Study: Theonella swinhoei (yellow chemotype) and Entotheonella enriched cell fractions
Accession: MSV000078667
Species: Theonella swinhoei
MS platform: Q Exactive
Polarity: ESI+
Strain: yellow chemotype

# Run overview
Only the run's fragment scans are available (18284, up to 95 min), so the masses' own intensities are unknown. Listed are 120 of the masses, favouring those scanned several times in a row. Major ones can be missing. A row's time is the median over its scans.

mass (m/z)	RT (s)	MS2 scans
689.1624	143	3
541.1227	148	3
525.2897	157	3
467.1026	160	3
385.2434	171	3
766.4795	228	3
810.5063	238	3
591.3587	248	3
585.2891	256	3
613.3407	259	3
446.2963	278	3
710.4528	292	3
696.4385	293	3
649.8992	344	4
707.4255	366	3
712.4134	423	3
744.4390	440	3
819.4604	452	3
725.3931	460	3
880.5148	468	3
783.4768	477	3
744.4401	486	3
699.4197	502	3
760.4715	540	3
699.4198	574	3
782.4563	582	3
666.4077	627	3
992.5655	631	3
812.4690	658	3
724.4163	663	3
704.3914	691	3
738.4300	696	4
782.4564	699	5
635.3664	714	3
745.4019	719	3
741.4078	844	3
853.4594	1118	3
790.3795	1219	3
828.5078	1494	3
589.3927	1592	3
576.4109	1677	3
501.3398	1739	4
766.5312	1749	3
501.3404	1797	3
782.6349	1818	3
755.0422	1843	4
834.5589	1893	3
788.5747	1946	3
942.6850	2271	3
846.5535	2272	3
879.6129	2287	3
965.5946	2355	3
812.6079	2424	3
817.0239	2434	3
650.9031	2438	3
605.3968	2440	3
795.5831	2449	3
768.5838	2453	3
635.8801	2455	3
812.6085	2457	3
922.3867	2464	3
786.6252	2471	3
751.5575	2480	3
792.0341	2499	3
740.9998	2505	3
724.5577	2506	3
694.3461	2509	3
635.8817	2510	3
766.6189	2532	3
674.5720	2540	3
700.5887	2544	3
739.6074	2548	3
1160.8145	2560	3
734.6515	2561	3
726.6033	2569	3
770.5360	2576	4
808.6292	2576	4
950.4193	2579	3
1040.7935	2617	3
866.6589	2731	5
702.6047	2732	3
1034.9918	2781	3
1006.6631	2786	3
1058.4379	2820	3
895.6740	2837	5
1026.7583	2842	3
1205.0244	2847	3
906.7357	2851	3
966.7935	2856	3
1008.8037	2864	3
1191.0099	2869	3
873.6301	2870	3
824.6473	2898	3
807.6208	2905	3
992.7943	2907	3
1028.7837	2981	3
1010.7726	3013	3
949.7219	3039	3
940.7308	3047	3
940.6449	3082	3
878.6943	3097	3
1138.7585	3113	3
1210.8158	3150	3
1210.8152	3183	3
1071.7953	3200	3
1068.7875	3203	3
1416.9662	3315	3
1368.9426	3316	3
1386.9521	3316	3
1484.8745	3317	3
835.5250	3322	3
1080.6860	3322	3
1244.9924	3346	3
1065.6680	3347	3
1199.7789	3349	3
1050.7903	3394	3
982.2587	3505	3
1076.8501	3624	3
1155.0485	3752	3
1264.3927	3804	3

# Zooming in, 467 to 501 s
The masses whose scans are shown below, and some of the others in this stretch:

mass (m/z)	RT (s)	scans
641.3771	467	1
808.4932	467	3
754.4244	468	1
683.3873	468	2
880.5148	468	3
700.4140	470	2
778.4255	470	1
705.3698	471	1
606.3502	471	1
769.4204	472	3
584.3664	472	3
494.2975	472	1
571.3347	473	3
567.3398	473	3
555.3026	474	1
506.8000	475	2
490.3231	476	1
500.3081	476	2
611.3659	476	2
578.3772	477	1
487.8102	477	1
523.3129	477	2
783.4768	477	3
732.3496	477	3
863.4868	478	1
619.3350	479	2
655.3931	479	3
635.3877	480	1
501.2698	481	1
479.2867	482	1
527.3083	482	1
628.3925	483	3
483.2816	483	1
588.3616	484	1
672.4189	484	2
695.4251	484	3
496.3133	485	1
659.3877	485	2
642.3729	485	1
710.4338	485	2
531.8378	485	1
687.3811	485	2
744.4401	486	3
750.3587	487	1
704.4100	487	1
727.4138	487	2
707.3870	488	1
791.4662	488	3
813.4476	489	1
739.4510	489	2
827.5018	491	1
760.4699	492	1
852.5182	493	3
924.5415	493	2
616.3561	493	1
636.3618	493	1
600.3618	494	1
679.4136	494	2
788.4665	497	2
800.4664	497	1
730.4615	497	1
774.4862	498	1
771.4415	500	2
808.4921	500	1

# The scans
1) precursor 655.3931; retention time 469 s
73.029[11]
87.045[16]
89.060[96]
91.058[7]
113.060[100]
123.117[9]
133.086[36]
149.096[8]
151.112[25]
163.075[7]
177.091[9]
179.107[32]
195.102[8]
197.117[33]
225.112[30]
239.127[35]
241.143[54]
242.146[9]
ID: Small ions: 89.060 C4H9O2+, 87.045 C4H7O2+, 73.029 C3H5O2+. Commonly read as 89.060 (polyethylene glycol unit), though other structures fit. Ranked ion formulas (unconfirmed): C31H59O14+ 0.16.

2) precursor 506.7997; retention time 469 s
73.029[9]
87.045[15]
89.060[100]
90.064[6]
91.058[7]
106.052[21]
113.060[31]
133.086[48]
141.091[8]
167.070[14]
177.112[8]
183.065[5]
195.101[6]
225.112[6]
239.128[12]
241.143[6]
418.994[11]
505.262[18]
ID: Small ions: 89.060 C4H9O2+, 87.045 C4H7O2+, 73.029 C3H5O2+. Commonly read as 89.060 (polyethylene glycol unit), though other structures fit.

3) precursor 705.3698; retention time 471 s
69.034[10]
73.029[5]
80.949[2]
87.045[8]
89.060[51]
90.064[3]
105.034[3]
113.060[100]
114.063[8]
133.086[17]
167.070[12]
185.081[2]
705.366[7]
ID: Small ions: 89.060 C4H9O2+, 87.045 C4H7O2+. Commonly read as 89.060 (polyethylene glycol unit), though other structures fit. Ranked ion formulas (unconfirmed): C34H57O15+ 0.19.

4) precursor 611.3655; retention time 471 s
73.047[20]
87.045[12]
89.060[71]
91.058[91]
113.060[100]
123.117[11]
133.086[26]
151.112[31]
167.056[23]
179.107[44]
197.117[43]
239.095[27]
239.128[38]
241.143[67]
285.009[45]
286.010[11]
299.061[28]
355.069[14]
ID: Small ions: 89.060 C4H9O2+, 87.045 C4H7O2+. Commonly read as 89.060 (polyethylene glycol unit), though other structures fit.

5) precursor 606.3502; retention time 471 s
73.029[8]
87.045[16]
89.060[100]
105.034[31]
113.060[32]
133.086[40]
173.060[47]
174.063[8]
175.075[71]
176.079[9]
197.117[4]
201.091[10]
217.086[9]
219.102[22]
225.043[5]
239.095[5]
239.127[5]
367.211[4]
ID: Small ions: 89.060 C4H9O2+, 87.045 C4H7O2+, 73.029 C3H5O2+. Commonly read as 89.060 (polyethylene glycol unit), though other structures fit.

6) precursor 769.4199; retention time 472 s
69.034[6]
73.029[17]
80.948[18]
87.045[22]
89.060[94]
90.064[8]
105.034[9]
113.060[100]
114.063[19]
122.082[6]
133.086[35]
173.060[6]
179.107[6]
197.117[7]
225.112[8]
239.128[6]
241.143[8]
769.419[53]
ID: Small ions: 122.082 C4H12NO3+, 89.060 C4H9O2+, 87.045 C4H7O2+, 73.029 C3H5O2+. Commonly read as 89.060 (polyethylene glycol unit), though other structures fit.

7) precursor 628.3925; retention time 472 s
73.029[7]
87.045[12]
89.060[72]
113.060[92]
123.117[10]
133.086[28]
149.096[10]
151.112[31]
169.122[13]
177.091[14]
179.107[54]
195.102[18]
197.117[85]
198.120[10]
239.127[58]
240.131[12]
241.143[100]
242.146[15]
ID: Ion formula probably C29H58NO13+.
Peak formulas, by exact mass:
m/z 241.143 C13H21O4+
m/z 239.127 C13H19O4+
m/z 197.117 C11H17O3+
m/z 195.102 C11H15O3+
m/z 179.107 C11H15O2+
m/z 177.091 C11H13O2+
m/z 169.122 C10H17O2+
m/z 151.112 C10H15O+
m/z 149.096 C10H13O+
m/z 123.117 C9H15+
m/z 113.060 C6H9O2+
m/z 89.060 C4H9O2+
m/z 87.045 C4H7O2+
m/z 73.029 C3H5O2+

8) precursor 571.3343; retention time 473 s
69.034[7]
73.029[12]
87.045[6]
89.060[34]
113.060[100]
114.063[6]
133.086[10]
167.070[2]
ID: Ion formula probably C26H51O13+.
Peak formulas, by exact mass:
m/z 113.060 C6H9O2+
m/z 89.060 C4H9O2+
m/z 87.045 C4H7O2+
m/z 73.029 C3H5O2+
m/z 69.034 C4H5O+
Chance of each structure for C26H50O13 [M+H]+:
C=C(C)C(=O)OCCOCCOCCOCCOCCOCCOCCOCCOCCOCCOCCO, p=0.32
something else, p=0.68

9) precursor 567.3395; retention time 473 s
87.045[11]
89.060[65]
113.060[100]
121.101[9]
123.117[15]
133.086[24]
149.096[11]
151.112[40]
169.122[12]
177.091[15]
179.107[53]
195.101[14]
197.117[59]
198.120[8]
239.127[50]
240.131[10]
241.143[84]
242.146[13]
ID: Small ions: 89.060 C4H9O2+, 87.045 C4H7O2+. Commonly read as 89.060 (polyethylene glycol unit), though other structures fit.

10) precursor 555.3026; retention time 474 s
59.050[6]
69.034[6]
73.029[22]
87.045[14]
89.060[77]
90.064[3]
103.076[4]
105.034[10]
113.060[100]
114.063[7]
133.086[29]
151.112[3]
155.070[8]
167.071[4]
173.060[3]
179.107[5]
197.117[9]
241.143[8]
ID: Small ions: 89.060 C4H9O2+, 87.045 C4H7O2+, 73.029 C3H5O2+, 59.050 C3H7O+. Commonly read as 89.060 (polyethylene glycol unit), though other structures fit. Ranked ion formulas (unconfirmed): C25H47O13+ 0.25.

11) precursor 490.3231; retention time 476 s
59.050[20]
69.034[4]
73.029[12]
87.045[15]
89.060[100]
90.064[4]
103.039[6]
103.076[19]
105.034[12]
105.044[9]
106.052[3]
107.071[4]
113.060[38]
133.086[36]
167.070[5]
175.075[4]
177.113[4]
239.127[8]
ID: [M+NH4]+ of C21H44O11; a weak lead is COCCOCCOCCOCCOCCOCCOCCOCCOCCOCCO or something close to it.
Peak formulas, by exact mass:
m/z 239.127 C13H19O4+
m/z 175.075 C11H11O2+
m/z 167.070 C9H11O3+
m/z 113.060 C6H9O2+
m/z 105.034 C7H5O+
m/z 103.076 C5H11O2+
m/z 103.039 C4H7O3+
m/z 89.060 C4H9O2+
m/z 87.045 C4H7O2+
m/z 73.029 C3H5O2+
m/z 69.034 C4H5O+
m/z 59.050 C3H7O+
Chance of each structure for C21H44O11 [M+NH4]+:
COCCOCCOCCOCCOCCOCCOCCOCCOCCOCCO, p=0.33
something else, p=0.67

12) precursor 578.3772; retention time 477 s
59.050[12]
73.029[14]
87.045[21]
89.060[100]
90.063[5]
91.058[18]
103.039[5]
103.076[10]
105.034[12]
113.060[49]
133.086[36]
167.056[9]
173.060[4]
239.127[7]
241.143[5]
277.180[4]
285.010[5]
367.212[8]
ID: Ion C25H56NO13+, likely [M+NH4]+ of C25H52O13; structure open. Likely class: Organooxygen compounds.
Peak formulas, by exact mass:
m/z 277.180 C17H25O3+
m/z 241.143 C13H21O4+
m/z 239.127 C13H19O4+
m/z 167.056 C5H11O6+
m/z 113.060 C6H9O2+
m/z 105.034 C7H5O+
m/z 103.076 C5H11O2+
m/z 103.039 C4H7O3+
m/z 89.060 C4H9O2+
m/z 87.045 C4H7O2+
m/z 73.029 C3H5O2+
m/z 59.050 C3H7O+
Chance of each structure for C25H52O13 [M+NH4]+:
COCCOCCOCCOCCOCCOCCOCCOCCOCCOCCOCCOCCO, p=0.23
something else, p=0.77

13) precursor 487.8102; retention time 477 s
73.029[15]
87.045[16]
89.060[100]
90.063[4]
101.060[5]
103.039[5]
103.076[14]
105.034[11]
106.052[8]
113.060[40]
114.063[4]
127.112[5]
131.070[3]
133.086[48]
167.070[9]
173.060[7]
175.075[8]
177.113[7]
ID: Small ions: 103.039 C4H7O3+, 89.060 C4H9O2+, 87.045 C4H7O2+, 73.029 C3H5O2+. Commonly read as 89.060 (polyethylene glycol unit), though other structures fit.

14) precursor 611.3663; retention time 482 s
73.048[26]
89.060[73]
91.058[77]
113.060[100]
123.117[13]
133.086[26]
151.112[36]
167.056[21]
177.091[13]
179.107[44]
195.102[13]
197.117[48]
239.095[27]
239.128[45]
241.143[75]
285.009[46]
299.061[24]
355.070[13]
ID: Small ions: 89.060 C4H9O2+. Commonly read as 89.060 (polyethylene glycol unit), though other structures fit.

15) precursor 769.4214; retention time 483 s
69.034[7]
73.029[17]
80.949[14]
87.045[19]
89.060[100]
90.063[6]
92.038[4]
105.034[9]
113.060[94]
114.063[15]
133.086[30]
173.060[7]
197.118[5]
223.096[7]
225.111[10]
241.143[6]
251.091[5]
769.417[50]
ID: Small ions: 89.060 C4H9O2+, 87.045 C4H7O2+, 73.029 C3H5O2+. Commonly read as 89.060 (polyethylene glycol unit), though other structures fit.

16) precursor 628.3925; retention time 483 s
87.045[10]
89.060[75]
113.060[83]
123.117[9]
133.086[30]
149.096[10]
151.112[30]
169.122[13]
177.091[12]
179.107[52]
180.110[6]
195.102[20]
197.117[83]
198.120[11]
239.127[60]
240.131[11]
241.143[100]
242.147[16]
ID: Ion formula probably C29H58NO13+.
Peak formulas, by exact mass:
m/z 241.143 C13H21O4+
m/z 239.127 C13H19O4+
m/z 197.117 C11H17O3+
m/z 195.102 C11H15O3+
m/z 179.107 C11H15O2+
m/z 177.091 C11H13O2+
m/z 169.122 C10H17O2+
m/z 151.112 C10H15O+
m/z 149.096 C10H13O+
m/z 123.117 C9H15+
m/z 113.060 C6H9O2+
m/z 89.060 C4H9O2+
m/z 87.045 C4H7O2+

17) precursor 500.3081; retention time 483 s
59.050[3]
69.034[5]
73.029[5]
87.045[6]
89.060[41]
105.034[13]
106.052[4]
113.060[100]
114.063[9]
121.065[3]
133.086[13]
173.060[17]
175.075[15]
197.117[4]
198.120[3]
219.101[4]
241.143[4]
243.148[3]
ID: Ion formula probably C22H46NO11+. A better scan would help confirm this.
Peak formulas, by exact mass:
m/z 175.075 C11H11O2+
m/z 113.060 C6H9O2+
m/z 105.034 C7H5O+
m/z 89.060 C4H9O2+
m/z 87.045 C4H7O2+
m/z 73.029 C3H5O2+
m/z 69.034 C4H5O+
Chance of each structure for C22H42O11 [M+NH4]+:
C=C(C)C(=O)OCCOCCOCCOCCOCCOCCOCCOCCOCCO, p=0.31
something else, p=0.69

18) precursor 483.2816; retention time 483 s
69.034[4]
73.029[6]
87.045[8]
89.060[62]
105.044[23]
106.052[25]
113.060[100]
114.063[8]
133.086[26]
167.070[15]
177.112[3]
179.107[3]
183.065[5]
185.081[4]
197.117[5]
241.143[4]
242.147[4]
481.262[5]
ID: Ion C22H43O11+, likely [M+H]+ of C22H42O11; structure open.
Peak formulas, by exact mass:
m/z 241.143 C13H21O4+
m/z 197.117 C11H17O3+
m/z 185.081 C9H13O4+
m/z 183.065 C9H11O4+
m/z 167.070 C9H11O3+
m/z 113.060 C6H9O2+
m/z 89.060 C4H9O2+
m/z 87.045 C4H7O2+
m/z 73.029 C3H5O2+
Chance of each structure for C22H42O11 [M+H]+:
C=C(C)C(=O)OCCOCCOCCOCCOCCOCCOCCOCCOCCO, p=0.31
C#COCCOCCOCCOCCOCCOCCOCCOCCOCCOCCO, p=0.03
something else, p=0.66

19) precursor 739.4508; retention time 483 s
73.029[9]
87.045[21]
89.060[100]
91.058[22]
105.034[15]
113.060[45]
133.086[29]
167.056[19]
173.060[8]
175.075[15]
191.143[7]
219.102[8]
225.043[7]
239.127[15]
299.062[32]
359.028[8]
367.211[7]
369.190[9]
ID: Small ions: 89.060 C4H9O2+, 87.045 C4H7O2+, 73.029 C3H5O2+. Commonly read as 89.060 (polyethylene glycol unit), though other structures fit.

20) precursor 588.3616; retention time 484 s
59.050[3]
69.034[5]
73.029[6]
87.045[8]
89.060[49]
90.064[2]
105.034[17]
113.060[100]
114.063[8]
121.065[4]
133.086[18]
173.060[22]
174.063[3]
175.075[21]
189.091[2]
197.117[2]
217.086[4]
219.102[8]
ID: [M+NH4]+ of C26H50O13; a weak lead is C=C(C)C(=O)OCCOCCOCCOCCOCCOCCOCCOCCOCCOCCOCCO or something close to it.
Peak formulas, by exact mass:
m/z 219.102 C13H15O3+
m/z 175.075 C11H11O2+
m/z 121.065 C8H9O+
m/z 113.060 C6H9O2+
m/z 105.034 C7H5O+
m/z 89.060 C4H9O2+
m/z 87.045 C4H7O2+
m/z 73.029 C3H5O2+
m/z 69.034 C4H5O+
Chance of each structure for C26H50O13 [M+NH4]+:
C=C(C)C(=O)OCCOCCOCCOCCOCCOCCOCCOCCOCCOCCOCCO, p=0.39
something else, p=0.61

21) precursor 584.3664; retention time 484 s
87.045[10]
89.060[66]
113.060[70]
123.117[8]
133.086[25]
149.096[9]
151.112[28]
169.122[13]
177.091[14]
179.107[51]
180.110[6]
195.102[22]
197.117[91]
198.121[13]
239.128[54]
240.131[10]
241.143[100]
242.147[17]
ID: Ion formula probably C27H54NO12+.
Peak formulas, by exact mass:
m/z 241.143 C13H21O4+
m/z 239.128 C13H19O4+
m/z 197.117 C11H17O3+
m/z 195.102 C11H15O3+
m/z 179.107 C11H15O2+
m/z 177.091 C11H13O2+
m/z 169.122 C10H17O2+
m/z 151.112 C10H15O+
m/z 149.096 C10H13O+
m/z 123.117 C9H15+
m/z 113.060 C6H9O2+
m/z 89.060 C4H9O2+
m/z 87.045 C4H7O2+

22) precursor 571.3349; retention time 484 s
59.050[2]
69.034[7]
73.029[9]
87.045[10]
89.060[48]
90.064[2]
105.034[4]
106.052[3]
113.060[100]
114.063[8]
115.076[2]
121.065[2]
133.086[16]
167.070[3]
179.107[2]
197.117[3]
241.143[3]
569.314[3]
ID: Ion formula probably C26H51O13+.
Peak formulas, by exact mass:
m/z 113.060 C6H9O2+
m/z 89.060 C4H9O2+
m/z 87.045 C4H7O2+
m/z 73.029 C3H5O2+
m/z 69.034 C4H5O+
Chance of each structure for C26H50O13 [M+H]+:
C=C(C)C(=O)OCCOCCOCCOCCOCCOCCOCCOCCOCCOCCOCCO, p=0.32
something else, p=0.68

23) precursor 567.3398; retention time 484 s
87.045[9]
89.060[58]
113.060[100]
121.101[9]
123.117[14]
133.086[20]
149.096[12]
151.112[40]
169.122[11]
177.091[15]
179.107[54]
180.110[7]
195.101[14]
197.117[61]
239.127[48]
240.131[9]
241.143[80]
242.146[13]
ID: Small ions: 89.060 C4H9O2+, 87.045 C4H7O2+. Commonly read as 89.060 (polyethylene glycol unit), though other structures fit.

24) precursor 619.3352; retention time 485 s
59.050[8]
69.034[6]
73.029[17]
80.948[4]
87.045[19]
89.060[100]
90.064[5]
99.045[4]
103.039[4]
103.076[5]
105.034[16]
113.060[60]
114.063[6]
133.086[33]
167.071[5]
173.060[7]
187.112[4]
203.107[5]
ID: Small ions: 89.060 C4H9O2+, 87.045 C4H7O2+, 73.029 C3H5O2+, 59.050 C3H7O+. Commonly read as 89.060 (polyethylene glycol unit), though other structures fit. Ranked ion formulas (unconfirmed): C30H51O13+ 0.09.

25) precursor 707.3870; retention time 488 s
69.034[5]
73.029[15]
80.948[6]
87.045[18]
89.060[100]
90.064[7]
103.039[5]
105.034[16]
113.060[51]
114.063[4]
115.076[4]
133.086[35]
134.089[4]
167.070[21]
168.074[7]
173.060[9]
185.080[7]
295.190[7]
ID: Small ions: 103.039 C4H7O3+, 89.060 C4H9O2+, 87.045 C4H7O2+, 73.029 C3H5O2+. Commonly read as 89.060 (polyethylene glycol unit), though other structures fit. Ranked ion formulas (unconfirmed): C34H59O15+ 0.27.

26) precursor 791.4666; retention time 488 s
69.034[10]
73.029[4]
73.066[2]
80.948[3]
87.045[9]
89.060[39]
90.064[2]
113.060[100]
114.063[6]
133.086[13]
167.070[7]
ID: Small ions: 89.060 C4H9O2+, 87.045 C4H7O2+. Commonly read as 89.060 (polyethylene glycol unit), though other structures fit.

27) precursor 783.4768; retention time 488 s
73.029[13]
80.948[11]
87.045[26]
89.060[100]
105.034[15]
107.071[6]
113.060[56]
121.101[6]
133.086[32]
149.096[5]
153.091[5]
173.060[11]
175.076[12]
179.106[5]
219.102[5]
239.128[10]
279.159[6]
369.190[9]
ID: Small ions: 107.071 C4H11O3+, 89.060 C4H9O2+, 87.045 C4H7O2+, 73.029 C3H5O2+. Commonly read as 89.060 (polyethylene glycol unit), though other structures fit.

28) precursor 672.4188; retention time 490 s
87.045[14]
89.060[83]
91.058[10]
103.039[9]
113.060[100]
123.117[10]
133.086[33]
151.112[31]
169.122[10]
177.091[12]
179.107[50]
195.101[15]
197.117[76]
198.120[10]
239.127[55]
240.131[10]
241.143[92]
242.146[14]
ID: Ion formula probably C31H62NO14+.
Peak formulas, by exact mass:
m/z 241.143 C13H21O4+
m/z 239.127 C13H19O4+
m/z 197.117 C11H17O3+
m/z 195.101 C11H15O3+
m/z 179.107 C11H15O2+
m/z 177.091 C11H13O2+
m/z 169.122 C10H17O2+
m/z 151.112 C10H15O+
m/z 123.117 C9H15+
m/z 113.060 C6H9O2+
m/z 103.039 C4H7O3+
m/z 89.060 C4H9O2+
m/z 87.045 C4H7O2+

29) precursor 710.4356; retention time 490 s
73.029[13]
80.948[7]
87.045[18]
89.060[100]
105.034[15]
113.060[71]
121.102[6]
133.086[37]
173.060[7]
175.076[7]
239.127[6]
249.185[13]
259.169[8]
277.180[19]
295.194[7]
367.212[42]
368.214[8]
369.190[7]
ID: Small ions: 89.060 C4H9O2+, 87.045 C4H7O2+, 73.029 C3H5O2+. Commonly read as 89.060 (polyethylene glycol unit), though other structures fit. Ranked ion formulas (unconfirmed): C34H64NO14+ 0.08.

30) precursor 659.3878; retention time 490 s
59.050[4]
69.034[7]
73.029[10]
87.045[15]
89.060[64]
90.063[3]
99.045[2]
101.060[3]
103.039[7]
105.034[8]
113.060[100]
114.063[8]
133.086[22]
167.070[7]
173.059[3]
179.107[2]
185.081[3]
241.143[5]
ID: Ion formula probably C30H59O15+. This ion alone may not settle the call.
Peak formulas, by exact mass:
m/z 241.143 C13H21O4+
m/z 167.070 C9H11O3+
m/z 113.060 C6H9O2+
m/z 105.034 C7H5O+
m/z 103.039 C4H7O3+
m/z 89.060 C4H9O2+
m/z 87.045 C4H7O2+
m/z 73.029 C3H5O2+
m/z 69.034 C4H5O+

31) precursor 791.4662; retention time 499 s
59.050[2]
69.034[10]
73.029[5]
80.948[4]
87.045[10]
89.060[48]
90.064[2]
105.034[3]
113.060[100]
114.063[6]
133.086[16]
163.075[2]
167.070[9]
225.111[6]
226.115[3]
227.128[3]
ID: Ion formula probably C36H71O18+. This ion alone may not settle the call.
Peak formulas, by exact mass:
m/z 225.111 C12H17O4+
m/z 167.070 C9H11O3+
m/z 113.060 C6H9O2+
m/z 89.060 C4H9O2+
m/z 87.045 C4H7O2+
m/z 73.029 C3H5O2+
m/z 69.034 C4H5O+

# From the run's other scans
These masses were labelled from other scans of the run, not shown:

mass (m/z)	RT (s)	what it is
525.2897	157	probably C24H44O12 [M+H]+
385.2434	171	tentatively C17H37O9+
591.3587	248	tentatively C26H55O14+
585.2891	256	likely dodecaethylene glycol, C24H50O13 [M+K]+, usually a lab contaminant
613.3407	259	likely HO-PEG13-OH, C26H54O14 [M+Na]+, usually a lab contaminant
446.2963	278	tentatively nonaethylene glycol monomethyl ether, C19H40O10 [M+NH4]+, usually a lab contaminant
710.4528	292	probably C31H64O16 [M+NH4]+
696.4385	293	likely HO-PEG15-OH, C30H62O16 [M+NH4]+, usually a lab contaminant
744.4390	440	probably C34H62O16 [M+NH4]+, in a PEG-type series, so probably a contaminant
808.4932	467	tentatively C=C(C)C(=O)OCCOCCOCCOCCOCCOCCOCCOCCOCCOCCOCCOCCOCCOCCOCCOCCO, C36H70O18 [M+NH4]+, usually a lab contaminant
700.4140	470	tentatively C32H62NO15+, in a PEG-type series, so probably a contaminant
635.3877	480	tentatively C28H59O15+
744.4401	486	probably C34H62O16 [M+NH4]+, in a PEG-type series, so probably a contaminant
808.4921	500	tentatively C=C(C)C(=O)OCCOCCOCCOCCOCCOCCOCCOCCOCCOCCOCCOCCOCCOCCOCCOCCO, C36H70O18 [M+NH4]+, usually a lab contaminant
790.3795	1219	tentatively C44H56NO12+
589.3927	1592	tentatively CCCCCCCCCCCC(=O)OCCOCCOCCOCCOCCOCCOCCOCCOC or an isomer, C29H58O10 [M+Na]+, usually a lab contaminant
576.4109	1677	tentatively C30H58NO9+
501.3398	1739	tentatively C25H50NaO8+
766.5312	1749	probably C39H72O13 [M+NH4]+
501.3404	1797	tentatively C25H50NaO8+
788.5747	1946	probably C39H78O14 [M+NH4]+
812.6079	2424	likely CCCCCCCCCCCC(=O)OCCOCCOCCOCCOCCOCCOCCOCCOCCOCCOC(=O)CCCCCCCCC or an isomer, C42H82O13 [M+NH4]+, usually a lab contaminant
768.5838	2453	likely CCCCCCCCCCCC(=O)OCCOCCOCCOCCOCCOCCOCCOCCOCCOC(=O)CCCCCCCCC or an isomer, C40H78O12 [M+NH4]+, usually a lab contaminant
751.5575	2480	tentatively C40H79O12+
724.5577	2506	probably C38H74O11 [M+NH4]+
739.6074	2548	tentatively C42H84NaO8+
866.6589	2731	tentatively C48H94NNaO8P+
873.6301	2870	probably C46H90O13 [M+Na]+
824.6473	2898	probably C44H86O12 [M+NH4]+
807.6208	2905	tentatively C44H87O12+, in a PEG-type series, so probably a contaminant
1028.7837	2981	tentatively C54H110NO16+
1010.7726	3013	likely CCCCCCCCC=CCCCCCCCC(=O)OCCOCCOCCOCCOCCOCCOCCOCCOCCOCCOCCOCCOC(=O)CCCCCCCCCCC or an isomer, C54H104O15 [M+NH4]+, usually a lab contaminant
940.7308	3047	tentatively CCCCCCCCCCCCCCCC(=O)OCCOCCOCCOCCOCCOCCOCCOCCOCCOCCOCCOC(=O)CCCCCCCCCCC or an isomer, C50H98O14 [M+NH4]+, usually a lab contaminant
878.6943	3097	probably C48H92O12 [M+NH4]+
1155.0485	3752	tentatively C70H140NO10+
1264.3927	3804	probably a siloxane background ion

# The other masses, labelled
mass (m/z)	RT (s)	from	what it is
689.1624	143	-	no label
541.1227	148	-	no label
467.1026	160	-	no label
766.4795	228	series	probably an ethoxylated polymer, one of a series with steps of C2H4O
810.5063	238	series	probably an ethoxylated polymer, one of a series with steps of C2H4O
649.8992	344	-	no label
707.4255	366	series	probably an ethoxylated polymer, one of a series with steps of C2H4O
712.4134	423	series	probably an ethoxylated polymer, one of a series with steps of C2H4O
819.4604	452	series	probably an ethoxylated polymer, one of a series with steps of C2H4O
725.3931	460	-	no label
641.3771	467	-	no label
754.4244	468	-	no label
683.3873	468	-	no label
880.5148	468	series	probably an ethoxylated polymer, one of a series with steps of C2H4O
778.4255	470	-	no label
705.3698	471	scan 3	no label
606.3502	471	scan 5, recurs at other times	no label (perhaps background, or a peak's tail)
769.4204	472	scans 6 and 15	no label
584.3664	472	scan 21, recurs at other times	tentatively C27H54NO12+ (perhaps background, or a peak's tail)
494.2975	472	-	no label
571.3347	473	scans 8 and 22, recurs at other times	tentatively C26H51O13+ (perhaps background, or a peak's tail)
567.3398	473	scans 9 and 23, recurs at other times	no label (perhaps background, or a peak's tail)
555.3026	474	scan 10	no label
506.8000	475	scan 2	no label
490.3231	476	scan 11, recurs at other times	tentatively COCCOCCOCCOCCOCCOCCOCCOCCOCCOCCO or an isomer, C21H44O11 [M+NH4]+, usually a lab contaminant (perhaps background, or a peak's tail)
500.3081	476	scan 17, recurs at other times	tentatively C22H46NO11+ (perhaps background, or a peak's tail)
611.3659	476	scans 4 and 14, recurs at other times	no label (perhaps background, or a peak's tail)
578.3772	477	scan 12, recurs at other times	probably C25H52O13 [M+NH4]+ (perhaps background, or a peak's tail)
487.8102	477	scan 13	no label
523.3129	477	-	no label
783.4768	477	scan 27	no label
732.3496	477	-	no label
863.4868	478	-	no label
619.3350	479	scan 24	no label
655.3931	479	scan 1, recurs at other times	no label (perhaps background, or a peak's tail)
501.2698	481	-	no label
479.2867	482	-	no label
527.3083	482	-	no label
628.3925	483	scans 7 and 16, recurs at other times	tentatively C29H58NO13+ (perhaps background, or a peak's tail)
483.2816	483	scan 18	probably C22H42O11 [M+H]+
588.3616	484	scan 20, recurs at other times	tentatively C=C(C)C(=O)OCCOCCOCCOCCOCCOCCOCCOCCOCCOCCOCCO or an isomer, C26H50O13 [M+NH4]+, usually a lab contaminant (perhaps background, or a peak's tail)
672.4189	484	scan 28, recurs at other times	tentatively C31H62NO14+ (perhaps background, or a peak's tail)
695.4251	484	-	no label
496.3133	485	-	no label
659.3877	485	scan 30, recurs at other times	tentatively C30H59O15+ (perhaps background, or a peak's tail)
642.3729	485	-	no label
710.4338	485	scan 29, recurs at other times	no label (perhaps background, or a peak's tail)
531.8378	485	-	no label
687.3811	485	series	probably an ethoxylated polymer, one of a series with steps of C2H4O
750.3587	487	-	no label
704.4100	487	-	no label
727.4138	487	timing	probably [M+H]+ of the molecule that gives 744.4401 (C34H62O16), in a PEG-type series, so probably a contaminant
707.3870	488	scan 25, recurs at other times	no label (perhaps background, or a peak's tail)
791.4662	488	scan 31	tentatively C36H71O18+
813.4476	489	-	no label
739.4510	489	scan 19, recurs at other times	no label (perhaps background, or a peak's tail)
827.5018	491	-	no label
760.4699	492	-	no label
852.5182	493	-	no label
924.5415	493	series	probably an ethoxylated polymer, one of a series with steps of C2H4O
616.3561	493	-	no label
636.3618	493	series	probably an ethoxylated polymer, one of a series with steps of C2H4O
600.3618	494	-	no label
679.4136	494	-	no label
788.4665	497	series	probably an ethoxylated polymer, one of a series with steps of C2H4O
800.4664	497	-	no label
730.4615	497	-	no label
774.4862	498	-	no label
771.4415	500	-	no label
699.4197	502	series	probably an ethoxylated polymer, one of a series with steps of C2H4O
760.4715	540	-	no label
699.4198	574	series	probably an ethoxylated polymer, one of a series with steps of C2H4O
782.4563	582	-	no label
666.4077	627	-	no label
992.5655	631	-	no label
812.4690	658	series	probably an ethoxylated polymer, one of a series with steps of C2H4O
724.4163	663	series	probably an ethoxylated polymer, one of a series with steps of C2H4O
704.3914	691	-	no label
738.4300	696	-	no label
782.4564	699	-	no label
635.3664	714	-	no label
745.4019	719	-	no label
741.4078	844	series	probably an ethoxylated polymer, one of a series with steps of C2H4O
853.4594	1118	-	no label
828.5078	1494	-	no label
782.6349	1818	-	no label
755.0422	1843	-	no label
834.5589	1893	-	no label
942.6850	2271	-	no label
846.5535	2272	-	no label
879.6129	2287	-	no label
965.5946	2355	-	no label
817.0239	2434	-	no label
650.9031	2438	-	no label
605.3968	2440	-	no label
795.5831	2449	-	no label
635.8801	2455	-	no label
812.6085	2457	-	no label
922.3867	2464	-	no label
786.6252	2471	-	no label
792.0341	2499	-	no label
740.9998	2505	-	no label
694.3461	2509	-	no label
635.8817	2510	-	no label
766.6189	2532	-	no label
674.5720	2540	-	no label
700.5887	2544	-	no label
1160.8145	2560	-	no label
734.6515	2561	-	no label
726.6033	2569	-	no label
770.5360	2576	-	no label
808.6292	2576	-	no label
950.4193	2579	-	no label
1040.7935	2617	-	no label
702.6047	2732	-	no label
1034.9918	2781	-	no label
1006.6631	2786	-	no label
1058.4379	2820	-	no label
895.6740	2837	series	probably an ethoxylated polymer, one of a series with steps of C2H4O
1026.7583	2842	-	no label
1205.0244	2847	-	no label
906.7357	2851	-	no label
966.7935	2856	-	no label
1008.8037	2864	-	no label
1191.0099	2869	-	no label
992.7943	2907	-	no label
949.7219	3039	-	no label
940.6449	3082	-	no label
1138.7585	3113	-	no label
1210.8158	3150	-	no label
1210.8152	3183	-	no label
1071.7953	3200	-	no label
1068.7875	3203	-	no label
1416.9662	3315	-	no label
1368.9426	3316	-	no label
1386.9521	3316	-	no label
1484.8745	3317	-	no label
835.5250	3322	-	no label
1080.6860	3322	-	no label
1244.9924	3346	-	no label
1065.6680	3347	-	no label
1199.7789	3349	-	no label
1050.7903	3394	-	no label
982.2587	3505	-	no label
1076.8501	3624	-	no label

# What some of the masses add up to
- At 486 s, 2 masses probably come from one molecule, C34H62O16, in a PEG-type series, so probably a contaminant: 744.4401 [M+NH4]+ and 727.4138 [M+H]+.